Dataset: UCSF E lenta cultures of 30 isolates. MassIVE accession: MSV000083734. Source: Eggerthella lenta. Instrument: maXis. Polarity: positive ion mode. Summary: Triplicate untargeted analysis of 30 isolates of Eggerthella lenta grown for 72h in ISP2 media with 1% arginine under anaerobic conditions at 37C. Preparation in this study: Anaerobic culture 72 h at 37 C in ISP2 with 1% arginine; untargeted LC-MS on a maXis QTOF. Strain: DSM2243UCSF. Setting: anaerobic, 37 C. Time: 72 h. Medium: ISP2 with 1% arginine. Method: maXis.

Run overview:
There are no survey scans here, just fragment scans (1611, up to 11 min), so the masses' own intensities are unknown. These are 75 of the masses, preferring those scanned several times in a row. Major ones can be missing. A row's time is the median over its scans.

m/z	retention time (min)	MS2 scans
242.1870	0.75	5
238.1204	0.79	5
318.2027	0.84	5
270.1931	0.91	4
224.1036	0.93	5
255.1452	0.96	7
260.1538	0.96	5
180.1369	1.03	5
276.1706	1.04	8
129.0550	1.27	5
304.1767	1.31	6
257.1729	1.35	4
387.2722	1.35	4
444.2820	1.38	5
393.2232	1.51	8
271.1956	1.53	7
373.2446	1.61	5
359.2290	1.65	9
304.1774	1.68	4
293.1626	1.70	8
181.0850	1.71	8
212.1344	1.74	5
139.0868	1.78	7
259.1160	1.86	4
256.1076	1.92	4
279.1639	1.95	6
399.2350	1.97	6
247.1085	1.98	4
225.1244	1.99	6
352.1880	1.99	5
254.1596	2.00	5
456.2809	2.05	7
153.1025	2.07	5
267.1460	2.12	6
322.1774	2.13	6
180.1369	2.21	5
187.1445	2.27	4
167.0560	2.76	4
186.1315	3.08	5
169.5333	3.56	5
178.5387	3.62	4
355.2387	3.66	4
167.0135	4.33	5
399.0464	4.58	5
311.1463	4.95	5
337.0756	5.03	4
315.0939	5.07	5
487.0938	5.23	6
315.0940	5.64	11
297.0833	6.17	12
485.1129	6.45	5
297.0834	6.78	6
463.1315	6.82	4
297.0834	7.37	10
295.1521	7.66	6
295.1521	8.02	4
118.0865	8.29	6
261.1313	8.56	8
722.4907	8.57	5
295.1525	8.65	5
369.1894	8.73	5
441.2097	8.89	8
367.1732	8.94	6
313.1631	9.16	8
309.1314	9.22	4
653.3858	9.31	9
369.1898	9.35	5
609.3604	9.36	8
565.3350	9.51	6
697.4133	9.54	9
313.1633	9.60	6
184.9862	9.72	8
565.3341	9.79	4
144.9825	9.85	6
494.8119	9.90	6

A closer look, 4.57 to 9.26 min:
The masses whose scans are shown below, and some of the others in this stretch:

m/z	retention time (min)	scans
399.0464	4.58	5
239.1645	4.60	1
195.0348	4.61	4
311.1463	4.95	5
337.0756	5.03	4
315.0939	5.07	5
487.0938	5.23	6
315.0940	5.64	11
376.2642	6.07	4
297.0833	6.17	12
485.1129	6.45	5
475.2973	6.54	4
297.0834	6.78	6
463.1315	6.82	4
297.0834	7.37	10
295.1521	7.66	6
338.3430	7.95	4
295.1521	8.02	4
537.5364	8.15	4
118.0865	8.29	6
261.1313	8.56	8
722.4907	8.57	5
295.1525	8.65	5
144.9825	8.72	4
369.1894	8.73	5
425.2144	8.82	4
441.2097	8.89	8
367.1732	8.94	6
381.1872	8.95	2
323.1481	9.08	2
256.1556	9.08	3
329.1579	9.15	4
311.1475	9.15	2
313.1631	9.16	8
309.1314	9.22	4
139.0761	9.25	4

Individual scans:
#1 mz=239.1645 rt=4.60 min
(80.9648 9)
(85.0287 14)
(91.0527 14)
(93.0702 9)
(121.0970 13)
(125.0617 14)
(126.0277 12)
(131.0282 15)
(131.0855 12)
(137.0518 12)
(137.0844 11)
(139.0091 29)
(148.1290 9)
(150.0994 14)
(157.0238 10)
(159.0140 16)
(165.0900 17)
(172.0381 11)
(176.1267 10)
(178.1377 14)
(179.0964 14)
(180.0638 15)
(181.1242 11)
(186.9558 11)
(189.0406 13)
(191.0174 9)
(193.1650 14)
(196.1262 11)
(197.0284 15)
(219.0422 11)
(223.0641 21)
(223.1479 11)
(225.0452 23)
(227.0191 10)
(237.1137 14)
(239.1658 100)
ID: Best ion formula, uncertain: C14H23O3+. This scan alone may not settle the call. Some main peaks are unassigned, so the spectrum may be mixed.

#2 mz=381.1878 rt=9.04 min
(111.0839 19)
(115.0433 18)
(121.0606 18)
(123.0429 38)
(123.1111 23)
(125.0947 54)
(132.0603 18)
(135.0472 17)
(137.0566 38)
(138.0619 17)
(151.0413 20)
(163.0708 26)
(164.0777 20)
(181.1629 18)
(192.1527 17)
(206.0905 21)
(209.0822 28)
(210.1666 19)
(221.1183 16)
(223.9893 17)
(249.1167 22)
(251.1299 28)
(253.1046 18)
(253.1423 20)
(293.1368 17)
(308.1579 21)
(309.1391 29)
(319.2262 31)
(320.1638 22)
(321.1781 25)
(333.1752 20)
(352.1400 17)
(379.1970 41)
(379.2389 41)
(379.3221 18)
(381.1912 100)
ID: Best ion formula, uncertain: C18H30NaO7+. The call may need more than this one scan.

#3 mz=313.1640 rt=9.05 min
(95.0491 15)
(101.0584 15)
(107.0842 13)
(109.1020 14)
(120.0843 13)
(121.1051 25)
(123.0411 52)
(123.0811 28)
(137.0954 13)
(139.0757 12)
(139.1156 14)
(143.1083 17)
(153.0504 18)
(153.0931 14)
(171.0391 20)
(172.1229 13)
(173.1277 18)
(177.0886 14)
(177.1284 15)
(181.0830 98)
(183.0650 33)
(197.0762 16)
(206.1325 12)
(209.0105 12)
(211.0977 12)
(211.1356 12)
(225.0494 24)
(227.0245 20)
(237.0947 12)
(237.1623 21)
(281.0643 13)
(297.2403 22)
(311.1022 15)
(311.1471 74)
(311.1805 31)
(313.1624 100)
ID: Best ion formula, uncertain: C14H26NaO6+. The call may need more than this one scan.

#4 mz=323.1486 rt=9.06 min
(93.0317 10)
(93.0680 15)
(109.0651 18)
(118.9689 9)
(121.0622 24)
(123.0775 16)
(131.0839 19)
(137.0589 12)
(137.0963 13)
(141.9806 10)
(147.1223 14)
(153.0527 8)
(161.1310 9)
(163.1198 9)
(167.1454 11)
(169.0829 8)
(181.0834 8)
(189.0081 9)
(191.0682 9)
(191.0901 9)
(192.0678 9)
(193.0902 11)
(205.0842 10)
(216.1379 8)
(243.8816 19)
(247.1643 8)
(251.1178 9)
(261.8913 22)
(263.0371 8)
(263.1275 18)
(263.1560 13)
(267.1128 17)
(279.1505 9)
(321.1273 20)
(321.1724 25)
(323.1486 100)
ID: Best ion formula, uncertain: C16H20N4NaO2+. Estimated probability 0.58.
Assigned peaks:
93.0317: C4H6NaO+
109.0651: C7H9O+
121.0622: C6H10NaO+
123.0775: C6H12NaO+
137.0589: C6H7N3O+•
137.0963: C9H13O+
153.0527: C6H7N3O2+•
163.1198: C5H15N4O2+
191.0682: C9H9N3O2+•
191.0901: C7H12N4NaO+
192.0678: C13H8N2+•
193.0902: C14H11N+•
205.0842: C10H11N3O2+•
216.1379: C14H18NO+
251.1178: C16H15N2O+
263.1275: C14H16N4Na+ (loss of C2H4O2)
267.1128: C16H15N2O2+
323.1486: C16H20N4NaO2+ precursor

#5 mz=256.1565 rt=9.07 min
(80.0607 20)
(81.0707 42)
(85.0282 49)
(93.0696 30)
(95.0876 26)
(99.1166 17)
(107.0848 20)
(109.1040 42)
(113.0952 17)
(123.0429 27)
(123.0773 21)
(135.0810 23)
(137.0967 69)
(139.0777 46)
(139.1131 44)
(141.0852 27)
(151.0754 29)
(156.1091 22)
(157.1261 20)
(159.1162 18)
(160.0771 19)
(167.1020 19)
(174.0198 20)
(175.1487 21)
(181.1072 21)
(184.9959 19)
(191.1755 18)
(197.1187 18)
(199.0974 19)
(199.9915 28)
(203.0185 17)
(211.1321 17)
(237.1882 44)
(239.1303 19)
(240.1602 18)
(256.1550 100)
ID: Best ion formula, uncertain: C13H22NO4+. This scan alone may not settle the call.

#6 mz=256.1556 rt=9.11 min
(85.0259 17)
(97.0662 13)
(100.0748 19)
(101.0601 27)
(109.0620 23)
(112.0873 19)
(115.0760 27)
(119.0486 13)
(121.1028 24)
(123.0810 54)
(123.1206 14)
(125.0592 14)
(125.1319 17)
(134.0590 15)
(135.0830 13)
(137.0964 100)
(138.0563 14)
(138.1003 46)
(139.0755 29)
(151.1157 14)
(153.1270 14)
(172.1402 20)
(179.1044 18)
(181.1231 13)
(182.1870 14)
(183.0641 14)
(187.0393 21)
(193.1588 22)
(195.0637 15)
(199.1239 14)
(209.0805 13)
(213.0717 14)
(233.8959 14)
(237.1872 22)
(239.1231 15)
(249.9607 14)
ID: Losses from the precursor: C2H5NO2 to 181.1231. Fragments with one fitting formula: 125.1319 C9H17+, 123.0810 C8H11O+, 115.0760 C6H11O2+. No formula scored well. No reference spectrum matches.

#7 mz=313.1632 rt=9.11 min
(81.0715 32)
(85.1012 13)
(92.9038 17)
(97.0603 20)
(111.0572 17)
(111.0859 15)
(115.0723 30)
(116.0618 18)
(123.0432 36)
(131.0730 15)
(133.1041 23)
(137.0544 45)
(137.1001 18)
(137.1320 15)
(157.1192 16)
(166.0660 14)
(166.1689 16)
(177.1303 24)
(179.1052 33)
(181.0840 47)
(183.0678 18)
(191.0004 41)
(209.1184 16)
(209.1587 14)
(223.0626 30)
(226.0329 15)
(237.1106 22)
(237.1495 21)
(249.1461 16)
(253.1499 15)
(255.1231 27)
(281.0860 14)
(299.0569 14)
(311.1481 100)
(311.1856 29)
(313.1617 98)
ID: Losses from the precursor: CH2O2 + H2O to 249.1461, C6H8O6 to 137.1320. Fragments with one fitting formula: 137.1320 C10H17+, 85.1012 C6H13+. No formula scored well. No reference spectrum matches.

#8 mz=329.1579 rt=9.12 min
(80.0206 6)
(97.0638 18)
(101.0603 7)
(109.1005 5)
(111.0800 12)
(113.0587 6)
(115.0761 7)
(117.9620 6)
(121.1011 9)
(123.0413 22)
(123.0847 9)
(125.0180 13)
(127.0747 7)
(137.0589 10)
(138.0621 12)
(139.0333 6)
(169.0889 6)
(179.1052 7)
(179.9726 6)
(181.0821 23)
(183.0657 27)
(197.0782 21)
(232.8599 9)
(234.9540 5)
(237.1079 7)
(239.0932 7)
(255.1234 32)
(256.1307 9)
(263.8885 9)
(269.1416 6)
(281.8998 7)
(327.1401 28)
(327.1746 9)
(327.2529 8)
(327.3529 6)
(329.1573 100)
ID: Best ion formula, uncertain: C14H26NaO7+. This ion alone may not settle the call.

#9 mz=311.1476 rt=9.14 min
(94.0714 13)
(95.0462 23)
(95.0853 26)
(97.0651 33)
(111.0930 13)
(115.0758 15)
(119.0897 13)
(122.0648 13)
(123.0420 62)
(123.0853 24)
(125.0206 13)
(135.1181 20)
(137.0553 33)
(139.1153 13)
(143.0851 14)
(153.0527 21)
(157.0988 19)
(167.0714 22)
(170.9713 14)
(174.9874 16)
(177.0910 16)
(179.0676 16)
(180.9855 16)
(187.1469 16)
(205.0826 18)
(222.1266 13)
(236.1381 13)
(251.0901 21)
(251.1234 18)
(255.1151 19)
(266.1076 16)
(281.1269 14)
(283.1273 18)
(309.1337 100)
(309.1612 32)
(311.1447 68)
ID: Fragments with one fitting formula: 143.0851 C11H11+, 135.1181 C10H15+, 115.0758 C6H11O2+, 95.0853 C7H11+. No formula scored well. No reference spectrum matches.

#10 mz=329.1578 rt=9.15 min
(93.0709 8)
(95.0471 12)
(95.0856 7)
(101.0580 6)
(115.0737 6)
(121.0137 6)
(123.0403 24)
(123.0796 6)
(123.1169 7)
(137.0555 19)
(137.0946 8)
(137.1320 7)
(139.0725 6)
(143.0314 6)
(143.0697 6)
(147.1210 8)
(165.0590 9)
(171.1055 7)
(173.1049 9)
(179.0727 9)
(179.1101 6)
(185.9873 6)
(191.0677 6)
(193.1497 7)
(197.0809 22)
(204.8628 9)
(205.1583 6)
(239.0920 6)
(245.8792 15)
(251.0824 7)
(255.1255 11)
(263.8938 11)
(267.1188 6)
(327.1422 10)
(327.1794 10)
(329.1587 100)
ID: Best ion formula, uncertain: C14H26NaO7+. This ion alone may not settle the call.

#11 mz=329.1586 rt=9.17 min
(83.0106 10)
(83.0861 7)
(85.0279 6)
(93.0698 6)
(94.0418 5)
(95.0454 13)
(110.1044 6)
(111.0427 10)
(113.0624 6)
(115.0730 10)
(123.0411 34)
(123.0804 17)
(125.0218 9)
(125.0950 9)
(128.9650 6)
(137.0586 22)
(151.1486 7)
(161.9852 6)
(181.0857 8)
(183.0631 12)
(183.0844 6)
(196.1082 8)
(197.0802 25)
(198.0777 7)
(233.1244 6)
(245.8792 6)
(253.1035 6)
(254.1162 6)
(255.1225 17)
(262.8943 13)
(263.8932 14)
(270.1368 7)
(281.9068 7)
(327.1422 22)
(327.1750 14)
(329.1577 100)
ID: Best ion formula, uncertain: C14H26NaO7+. This ion alone may not settle the call.

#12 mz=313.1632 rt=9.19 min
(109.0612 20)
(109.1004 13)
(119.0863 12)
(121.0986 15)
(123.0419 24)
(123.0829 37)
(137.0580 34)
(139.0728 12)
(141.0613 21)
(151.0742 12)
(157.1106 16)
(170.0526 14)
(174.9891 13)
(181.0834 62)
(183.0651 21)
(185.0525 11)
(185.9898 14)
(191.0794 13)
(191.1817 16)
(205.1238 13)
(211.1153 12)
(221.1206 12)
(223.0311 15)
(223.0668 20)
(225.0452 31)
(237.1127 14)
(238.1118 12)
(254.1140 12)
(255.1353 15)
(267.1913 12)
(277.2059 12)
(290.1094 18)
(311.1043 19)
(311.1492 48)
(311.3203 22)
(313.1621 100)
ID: Best ion formula, uncertain: C14H26NaO6+. The call may need more than this one scan.

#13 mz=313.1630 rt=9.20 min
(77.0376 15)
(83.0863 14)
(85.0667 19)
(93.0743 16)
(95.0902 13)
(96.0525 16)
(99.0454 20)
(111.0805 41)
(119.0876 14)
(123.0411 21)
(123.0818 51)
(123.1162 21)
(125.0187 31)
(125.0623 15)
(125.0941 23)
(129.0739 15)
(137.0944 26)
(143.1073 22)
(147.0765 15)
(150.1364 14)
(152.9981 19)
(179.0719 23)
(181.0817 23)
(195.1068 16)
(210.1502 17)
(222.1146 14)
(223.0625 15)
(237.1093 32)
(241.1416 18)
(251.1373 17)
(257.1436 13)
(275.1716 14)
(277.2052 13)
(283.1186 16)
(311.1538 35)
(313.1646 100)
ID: Best ion formula, uncertain: C14H26NaO6+. The call may need more than this one scan.

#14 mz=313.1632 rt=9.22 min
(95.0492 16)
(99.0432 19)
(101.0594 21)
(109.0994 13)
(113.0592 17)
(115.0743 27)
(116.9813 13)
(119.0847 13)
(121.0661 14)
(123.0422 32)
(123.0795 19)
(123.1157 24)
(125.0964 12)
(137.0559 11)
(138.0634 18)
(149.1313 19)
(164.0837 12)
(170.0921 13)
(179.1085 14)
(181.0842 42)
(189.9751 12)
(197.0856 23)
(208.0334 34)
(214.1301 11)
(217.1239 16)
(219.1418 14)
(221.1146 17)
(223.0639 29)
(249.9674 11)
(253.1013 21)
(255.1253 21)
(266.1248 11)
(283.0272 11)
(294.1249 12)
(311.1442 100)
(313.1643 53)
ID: Best ion formula, uncertain: C14H26NaO6+. The call may need more than this one scan.

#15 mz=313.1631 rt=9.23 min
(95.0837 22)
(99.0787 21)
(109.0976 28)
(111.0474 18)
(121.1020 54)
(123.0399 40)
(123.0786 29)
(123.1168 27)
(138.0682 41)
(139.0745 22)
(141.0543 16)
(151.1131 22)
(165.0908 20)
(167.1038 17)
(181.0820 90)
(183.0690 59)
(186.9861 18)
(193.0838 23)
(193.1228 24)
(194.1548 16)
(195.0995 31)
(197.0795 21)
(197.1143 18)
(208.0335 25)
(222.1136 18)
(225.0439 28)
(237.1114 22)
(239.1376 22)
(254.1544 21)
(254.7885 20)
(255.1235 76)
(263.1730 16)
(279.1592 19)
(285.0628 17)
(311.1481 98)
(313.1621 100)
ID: Best ion formula, uncertain: C14H26NaO6+. The call may need more than this one scan.

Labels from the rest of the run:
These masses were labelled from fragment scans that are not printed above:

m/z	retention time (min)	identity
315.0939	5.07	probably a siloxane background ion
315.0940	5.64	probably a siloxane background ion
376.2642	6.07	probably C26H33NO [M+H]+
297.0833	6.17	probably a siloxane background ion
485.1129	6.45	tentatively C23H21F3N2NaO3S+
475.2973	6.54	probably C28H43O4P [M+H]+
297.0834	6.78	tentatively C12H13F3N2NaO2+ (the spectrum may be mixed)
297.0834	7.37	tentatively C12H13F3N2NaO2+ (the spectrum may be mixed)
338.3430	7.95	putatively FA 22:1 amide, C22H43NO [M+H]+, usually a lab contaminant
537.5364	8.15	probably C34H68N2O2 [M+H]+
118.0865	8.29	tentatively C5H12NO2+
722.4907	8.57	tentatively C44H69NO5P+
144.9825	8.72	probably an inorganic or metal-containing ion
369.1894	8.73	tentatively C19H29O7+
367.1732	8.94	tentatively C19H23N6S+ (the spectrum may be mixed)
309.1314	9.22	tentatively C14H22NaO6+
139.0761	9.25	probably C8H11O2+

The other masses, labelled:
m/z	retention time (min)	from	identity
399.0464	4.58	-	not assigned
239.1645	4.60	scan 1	tentatively C14H23O3+ (the spectrum may be mixed)
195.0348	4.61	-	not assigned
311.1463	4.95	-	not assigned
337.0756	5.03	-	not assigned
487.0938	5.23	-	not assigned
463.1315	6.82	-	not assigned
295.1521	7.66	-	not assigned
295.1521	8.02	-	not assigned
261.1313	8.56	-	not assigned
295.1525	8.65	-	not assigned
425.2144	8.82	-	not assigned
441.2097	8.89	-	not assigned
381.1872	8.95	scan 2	tentatively C18H30NaO7+
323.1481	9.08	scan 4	tentatively C16H20N4NaO2+
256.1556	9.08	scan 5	tentatively C13H22NO4+
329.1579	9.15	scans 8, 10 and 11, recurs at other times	tentatively C14H26NaO7+ (perhaps background, or a peak's tail)
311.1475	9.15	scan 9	not assigned
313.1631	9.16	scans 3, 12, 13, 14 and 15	tentatively C14H26NaO6+